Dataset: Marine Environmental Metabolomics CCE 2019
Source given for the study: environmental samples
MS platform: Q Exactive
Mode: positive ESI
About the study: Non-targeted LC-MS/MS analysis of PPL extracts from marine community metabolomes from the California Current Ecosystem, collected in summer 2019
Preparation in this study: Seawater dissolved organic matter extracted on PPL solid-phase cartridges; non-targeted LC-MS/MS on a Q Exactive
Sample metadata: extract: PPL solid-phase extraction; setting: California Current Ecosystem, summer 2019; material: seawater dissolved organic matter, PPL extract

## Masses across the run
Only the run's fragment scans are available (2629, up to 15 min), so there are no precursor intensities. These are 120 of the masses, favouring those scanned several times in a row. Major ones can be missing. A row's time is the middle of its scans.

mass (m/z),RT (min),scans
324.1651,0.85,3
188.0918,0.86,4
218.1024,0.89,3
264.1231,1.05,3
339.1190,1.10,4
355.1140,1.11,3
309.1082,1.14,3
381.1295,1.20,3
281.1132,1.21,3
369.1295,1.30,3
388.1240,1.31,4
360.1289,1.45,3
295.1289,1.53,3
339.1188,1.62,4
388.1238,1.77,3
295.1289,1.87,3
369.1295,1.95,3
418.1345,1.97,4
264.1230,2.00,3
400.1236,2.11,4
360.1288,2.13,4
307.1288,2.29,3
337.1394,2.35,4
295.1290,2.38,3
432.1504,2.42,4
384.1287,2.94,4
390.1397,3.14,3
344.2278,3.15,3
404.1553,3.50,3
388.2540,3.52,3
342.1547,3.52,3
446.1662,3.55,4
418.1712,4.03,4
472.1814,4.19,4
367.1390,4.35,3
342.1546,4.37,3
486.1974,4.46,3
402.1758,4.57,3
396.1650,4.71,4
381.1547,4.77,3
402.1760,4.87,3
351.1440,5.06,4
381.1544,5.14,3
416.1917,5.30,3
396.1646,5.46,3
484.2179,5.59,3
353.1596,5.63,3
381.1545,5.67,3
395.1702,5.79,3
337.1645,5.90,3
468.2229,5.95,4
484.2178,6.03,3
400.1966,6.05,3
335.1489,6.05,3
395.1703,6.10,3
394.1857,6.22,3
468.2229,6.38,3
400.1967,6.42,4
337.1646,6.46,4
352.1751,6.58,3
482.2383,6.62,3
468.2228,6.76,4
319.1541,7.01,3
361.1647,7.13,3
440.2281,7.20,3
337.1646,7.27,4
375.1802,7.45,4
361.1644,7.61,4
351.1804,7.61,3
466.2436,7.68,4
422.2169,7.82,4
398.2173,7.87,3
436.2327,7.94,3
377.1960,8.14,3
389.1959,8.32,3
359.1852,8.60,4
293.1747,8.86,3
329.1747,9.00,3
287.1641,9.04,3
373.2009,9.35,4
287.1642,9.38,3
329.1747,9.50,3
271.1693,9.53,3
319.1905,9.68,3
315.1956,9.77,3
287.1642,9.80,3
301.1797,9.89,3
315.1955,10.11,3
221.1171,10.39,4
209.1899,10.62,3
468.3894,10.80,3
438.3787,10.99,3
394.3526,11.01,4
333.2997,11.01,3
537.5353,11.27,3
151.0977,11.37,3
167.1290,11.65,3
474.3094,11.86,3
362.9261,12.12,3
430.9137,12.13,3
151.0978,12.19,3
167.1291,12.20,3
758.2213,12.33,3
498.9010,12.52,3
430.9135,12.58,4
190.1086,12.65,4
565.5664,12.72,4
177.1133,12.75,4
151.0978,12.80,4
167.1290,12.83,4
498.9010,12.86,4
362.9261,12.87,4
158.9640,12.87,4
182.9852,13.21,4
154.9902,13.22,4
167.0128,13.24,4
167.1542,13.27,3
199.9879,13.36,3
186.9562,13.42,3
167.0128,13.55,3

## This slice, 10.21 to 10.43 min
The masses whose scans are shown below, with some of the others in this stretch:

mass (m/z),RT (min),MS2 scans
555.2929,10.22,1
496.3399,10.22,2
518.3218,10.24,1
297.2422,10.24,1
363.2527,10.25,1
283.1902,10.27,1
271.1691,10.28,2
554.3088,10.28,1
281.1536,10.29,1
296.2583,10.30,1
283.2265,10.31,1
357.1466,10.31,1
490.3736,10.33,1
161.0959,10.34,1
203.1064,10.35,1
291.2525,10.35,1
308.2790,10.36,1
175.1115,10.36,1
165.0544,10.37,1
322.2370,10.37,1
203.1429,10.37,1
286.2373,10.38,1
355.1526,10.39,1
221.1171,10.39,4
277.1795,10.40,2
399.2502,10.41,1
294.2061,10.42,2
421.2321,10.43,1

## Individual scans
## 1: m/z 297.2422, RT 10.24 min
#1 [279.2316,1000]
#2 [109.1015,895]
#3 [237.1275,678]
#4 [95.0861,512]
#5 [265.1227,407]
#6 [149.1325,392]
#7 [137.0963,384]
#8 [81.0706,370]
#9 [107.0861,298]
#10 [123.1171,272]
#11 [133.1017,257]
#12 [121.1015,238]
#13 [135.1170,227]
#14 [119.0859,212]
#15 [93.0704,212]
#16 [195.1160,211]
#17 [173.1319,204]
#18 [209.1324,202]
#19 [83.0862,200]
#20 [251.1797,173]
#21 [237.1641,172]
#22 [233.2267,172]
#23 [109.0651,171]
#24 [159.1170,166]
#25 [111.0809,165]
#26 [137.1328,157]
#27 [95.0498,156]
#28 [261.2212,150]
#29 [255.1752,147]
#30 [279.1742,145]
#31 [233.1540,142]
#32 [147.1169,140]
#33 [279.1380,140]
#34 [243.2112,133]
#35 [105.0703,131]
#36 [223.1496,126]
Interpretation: Likely formula C18H32O3 ([M+H]+, ion C18H33O3+). Estimated probability 0.78.

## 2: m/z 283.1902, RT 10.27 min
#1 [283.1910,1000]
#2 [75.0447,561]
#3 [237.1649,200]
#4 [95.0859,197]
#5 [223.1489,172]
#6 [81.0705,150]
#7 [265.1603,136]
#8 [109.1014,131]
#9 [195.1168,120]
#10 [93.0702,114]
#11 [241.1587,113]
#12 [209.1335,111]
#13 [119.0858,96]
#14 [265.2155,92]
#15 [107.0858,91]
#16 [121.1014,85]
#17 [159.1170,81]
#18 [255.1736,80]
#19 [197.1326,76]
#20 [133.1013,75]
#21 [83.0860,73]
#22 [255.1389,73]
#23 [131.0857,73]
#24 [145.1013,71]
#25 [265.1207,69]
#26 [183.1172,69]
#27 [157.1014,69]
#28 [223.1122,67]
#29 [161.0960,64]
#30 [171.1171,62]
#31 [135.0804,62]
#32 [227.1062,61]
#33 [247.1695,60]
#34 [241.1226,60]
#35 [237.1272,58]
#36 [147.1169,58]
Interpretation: Likely formula C16H26O4 ([M+H]+, ion C16H27O4+). Estimated probability 0.80.

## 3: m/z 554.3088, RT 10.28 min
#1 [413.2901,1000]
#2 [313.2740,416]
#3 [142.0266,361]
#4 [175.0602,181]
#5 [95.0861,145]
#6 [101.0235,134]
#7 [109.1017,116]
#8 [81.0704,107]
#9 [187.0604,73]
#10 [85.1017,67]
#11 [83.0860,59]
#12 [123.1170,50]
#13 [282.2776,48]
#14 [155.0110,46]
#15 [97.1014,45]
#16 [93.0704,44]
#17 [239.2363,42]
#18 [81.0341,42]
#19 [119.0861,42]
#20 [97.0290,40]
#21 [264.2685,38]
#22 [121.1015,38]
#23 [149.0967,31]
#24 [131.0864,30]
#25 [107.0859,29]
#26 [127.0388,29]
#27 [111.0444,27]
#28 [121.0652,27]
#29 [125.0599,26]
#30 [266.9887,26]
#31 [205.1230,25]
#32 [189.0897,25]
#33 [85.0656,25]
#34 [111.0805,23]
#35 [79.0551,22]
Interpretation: Likely the lipid PE 20:1;O2 (C25H48NO10P, [M+H]+). Estimated probability 0.72.

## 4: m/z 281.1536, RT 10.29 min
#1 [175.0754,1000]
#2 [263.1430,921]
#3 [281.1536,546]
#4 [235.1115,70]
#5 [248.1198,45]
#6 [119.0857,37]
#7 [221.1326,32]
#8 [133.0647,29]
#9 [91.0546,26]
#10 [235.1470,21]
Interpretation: Likely formula C19H20O2 ([M+H]+, ion C19H21O2+). Estimated probability 0.84.

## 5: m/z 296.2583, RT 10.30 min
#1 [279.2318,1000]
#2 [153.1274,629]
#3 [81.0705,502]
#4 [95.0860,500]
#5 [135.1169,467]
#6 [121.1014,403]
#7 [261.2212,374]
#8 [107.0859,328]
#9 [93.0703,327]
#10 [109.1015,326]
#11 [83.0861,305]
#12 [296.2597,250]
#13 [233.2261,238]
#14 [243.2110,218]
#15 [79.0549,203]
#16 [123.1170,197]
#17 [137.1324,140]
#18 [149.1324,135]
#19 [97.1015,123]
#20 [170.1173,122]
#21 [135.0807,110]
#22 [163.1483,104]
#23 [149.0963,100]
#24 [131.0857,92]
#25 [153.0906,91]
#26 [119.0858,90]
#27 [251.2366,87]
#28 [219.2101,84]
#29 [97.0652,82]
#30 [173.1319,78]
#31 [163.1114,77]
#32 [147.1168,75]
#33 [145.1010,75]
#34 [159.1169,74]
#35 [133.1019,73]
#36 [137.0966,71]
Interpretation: Ion formula C18H34NO2+; adduct and structure open. Estimated probability 1.00.

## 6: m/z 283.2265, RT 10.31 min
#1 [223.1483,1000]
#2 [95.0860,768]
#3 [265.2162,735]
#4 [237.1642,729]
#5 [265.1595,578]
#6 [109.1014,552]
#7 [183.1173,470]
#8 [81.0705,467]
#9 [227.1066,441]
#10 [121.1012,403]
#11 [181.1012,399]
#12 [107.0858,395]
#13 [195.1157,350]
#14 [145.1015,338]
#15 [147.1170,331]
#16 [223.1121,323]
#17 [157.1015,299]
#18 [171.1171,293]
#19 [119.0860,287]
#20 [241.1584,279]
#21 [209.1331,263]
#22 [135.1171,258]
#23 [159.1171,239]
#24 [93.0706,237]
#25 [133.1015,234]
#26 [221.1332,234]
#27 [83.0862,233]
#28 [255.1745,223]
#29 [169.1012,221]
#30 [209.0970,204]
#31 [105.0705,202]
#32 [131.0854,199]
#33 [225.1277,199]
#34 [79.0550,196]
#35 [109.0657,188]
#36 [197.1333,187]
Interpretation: Ion formula C17H31O3+; adduct and structure open.

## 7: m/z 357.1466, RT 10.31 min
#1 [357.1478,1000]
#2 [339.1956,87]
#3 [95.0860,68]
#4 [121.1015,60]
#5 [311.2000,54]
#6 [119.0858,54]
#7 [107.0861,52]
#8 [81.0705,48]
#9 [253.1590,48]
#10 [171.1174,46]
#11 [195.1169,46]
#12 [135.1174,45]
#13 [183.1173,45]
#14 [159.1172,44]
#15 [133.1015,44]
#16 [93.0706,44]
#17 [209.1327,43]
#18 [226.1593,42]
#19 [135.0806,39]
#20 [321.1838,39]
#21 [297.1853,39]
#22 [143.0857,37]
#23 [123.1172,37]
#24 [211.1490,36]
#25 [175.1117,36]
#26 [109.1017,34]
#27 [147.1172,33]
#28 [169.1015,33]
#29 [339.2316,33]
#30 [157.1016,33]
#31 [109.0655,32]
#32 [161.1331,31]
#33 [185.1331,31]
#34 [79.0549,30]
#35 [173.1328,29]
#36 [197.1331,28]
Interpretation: Ion formula probably C19H26KO4+. Another ion of the same compound would help confirm this. Estimated probability 0.70.

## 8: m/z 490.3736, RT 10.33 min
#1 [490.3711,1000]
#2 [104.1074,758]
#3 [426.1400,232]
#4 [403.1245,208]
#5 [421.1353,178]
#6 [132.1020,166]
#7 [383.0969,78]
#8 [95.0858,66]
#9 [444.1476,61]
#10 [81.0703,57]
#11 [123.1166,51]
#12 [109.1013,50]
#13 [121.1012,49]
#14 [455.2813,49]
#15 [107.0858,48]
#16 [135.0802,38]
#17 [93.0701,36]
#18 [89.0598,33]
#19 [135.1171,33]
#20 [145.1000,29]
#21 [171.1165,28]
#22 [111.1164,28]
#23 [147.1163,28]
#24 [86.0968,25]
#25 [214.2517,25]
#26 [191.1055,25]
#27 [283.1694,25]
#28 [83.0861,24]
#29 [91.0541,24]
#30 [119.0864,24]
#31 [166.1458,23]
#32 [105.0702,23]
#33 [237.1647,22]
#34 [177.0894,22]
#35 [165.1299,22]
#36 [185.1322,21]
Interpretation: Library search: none. Formula: undetermined. Fragments with one fitting formula: 132.1020 C6H14NO2+, 109.1013 C8H13+, 104.1074 C5H14NO+, 95.0858 C7H11+, 81.0703 C6H9+.

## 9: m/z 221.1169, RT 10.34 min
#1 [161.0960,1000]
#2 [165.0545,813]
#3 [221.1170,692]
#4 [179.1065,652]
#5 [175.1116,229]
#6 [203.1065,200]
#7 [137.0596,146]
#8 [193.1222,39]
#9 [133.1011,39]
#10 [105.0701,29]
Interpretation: Likely formula C13H16O3 ([M+H]+, ion C13H17O3+). Estimated probability 0.82.
Possible structures for C13H16O3 [M+H]+ (probability): CC(=O)C=CC12OC1(C)C=CC(=O)C2(C)C, p=0.29 | 7-tert-butyl-1-oxaspiro[4.5]deca-6,9-diene-2,8-dione, CC(C)(C)C1=CC2(C=CC1=O)CCC(=O)O2, p=0.05 | none of these, p=0.66

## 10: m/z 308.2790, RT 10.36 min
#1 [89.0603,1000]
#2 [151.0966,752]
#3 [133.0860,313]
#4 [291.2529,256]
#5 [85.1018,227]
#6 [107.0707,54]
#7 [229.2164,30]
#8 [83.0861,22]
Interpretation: [M+NH4]+ of C16H34O4; a weak lead is 2-[2-(2-decoxyethoxy)ethoxy]ethanol, CCCCCCCCCCOCCOCCOCCO or something close to it. Estimated probability 0.56. Class: Organooxygen compounds.

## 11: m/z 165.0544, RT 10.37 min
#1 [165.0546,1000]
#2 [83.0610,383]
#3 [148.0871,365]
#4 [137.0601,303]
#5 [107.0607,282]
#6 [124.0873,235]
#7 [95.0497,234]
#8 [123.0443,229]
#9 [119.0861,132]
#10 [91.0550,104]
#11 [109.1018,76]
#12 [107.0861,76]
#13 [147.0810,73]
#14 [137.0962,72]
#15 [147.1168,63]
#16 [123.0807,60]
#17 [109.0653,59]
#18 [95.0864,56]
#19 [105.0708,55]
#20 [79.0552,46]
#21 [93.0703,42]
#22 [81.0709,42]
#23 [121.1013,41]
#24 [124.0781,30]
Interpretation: Ion formula C9H9O3+; adduct and structure open.

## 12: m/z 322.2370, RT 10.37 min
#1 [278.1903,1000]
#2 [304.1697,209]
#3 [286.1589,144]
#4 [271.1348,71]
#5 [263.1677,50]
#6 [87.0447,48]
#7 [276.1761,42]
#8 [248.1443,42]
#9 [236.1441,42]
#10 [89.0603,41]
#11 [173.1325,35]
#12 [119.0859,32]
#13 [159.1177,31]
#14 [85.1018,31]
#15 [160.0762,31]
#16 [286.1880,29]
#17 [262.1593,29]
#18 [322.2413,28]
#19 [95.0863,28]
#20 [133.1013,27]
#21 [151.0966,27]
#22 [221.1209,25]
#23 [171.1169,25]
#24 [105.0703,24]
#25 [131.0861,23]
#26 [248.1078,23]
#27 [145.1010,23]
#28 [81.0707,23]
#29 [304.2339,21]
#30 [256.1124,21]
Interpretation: Likely formula C19H28O3 ([M+NH4]+, ion C19H32NO3+).

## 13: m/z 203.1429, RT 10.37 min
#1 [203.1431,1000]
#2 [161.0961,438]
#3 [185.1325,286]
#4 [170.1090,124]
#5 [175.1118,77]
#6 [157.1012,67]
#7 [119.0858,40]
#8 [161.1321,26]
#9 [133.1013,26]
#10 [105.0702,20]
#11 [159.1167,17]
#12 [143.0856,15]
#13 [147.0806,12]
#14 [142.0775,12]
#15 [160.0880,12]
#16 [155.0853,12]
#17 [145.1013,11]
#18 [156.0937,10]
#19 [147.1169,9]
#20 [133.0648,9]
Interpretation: Likely formula C14H18O ([M+H]+, ion C14H19O+). Estimated probability 0.70.

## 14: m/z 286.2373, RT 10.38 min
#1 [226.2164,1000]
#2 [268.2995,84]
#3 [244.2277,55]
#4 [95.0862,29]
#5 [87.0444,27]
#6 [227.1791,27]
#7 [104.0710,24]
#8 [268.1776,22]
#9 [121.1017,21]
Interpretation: Likely formula C16H31NO3 ([M+H]+, ion C16H32NO3+). Estimated probability 0.77.

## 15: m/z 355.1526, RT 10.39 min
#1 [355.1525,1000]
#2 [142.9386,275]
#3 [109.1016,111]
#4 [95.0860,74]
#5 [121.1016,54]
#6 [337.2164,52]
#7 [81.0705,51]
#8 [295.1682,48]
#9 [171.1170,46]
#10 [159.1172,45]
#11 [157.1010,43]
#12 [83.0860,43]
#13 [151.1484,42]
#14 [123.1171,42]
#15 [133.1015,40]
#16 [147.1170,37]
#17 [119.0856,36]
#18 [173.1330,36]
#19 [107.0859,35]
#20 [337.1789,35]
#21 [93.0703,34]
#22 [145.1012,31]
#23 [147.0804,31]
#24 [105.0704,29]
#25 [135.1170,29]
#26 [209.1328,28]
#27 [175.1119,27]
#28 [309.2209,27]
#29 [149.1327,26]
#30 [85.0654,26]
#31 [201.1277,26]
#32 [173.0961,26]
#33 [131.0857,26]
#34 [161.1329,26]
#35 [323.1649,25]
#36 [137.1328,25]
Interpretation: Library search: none. Formula: undetermined. Fragments with one fitting formula: 171.1170 C13H15+, 121.1016 C9H13+, 109.1016 C8H13+, 95.0860 C7H11+, 81.0705 C6H9+.

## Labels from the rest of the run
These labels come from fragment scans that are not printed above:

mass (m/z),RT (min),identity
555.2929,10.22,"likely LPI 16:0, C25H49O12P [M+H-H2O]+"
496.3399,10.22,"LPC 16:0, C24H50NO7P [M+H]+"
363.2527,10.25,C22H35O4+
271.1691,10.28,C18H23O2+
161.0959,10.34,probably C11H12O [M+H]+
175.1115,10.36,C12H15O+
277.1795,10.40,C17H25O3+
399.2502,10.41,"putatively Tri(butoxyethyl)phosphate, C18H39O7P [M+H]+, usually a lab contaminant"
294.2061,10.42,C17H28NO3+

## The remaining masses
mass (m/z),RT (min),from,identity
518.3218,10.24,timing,probably [M+Na]+ of the molecule that gives 496.3399 (LPC 16:0)
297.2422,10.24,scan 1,probably C18H32O3 [M+H]+
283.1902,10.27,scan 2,probably C16H26O4 [M+H]+
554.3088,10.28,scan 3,"likely PE 20:1;O2, C25H48NO10P [M+H]+"
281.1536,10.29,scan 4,probably C19H20O2 [M+H]+
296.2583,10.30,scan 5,C18H34NO2+
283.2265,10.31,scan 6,probably C17H31O3+
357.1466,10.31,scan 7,tentatively C19H26KO4+
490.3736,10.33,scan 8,unknown
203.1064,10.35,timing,probably [M+H-H2O]+ of the molecule that gives 221.1171 (C13H16O3)
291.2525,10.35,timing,"probably [M+H]+ of the molecule that gives 308.2790 (tentatively 2-[2-(2-decoxyethoxy)ethoxy]ethanol or an isomer), usually a lab contaminant"
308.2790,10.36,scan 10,"tentatively 2-[2-(2-decoxyethoxy)ethoxy]ethanol or an isomer, C16H34O4 [M+NH4]+, usually a lab contaminant"
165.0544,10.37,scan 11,probably C9H9O3+
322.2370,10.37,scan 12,probably C19H28O3 [M+NH4]+
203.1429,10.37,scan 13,probably C14H18O [M+H]+
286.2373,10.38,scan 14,probably C16H31NO3 [M+H]+
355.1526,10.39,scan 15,unknown
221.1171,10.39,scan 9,probably C13H16O3 [M+H]+
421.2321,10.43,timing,"probably [M+Na]+ of the molecule that gives 399.2502 (putatively Tri(butoxyethyl)phosphate), usually a lab contaminant"

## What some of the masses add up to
- At 10.22 min, 2 masses probably come from one molecule, LPC 16:0 (C24H50NO7P): 496.3399 [M+H]+ and 518.3218 [M+Na]+.
- At 10.36 min, 2 masses probably come from one molecule, tentatively 2-[2-(2-decoxyethoxy)ethoxy]ethanol or an isomer (C16H34O4), usually a lab contaminant: 308.2790 [M+NH4]+ and 291.2525 [M+H]+.
- At 10.39 min, 2 masses probably come from one molecule, C13H16O3: 221.1171 [M+H]+ and 203.1064 [M+H-H2O]+.
- At 10.41 min, 2 masses probably come from one molecule, putatively Tri(butoxyethyl)phosphate (C18H39O7P), usually a lab contaminant: 399.2502 [M+H]+ and 421.2321 [M+Na]+.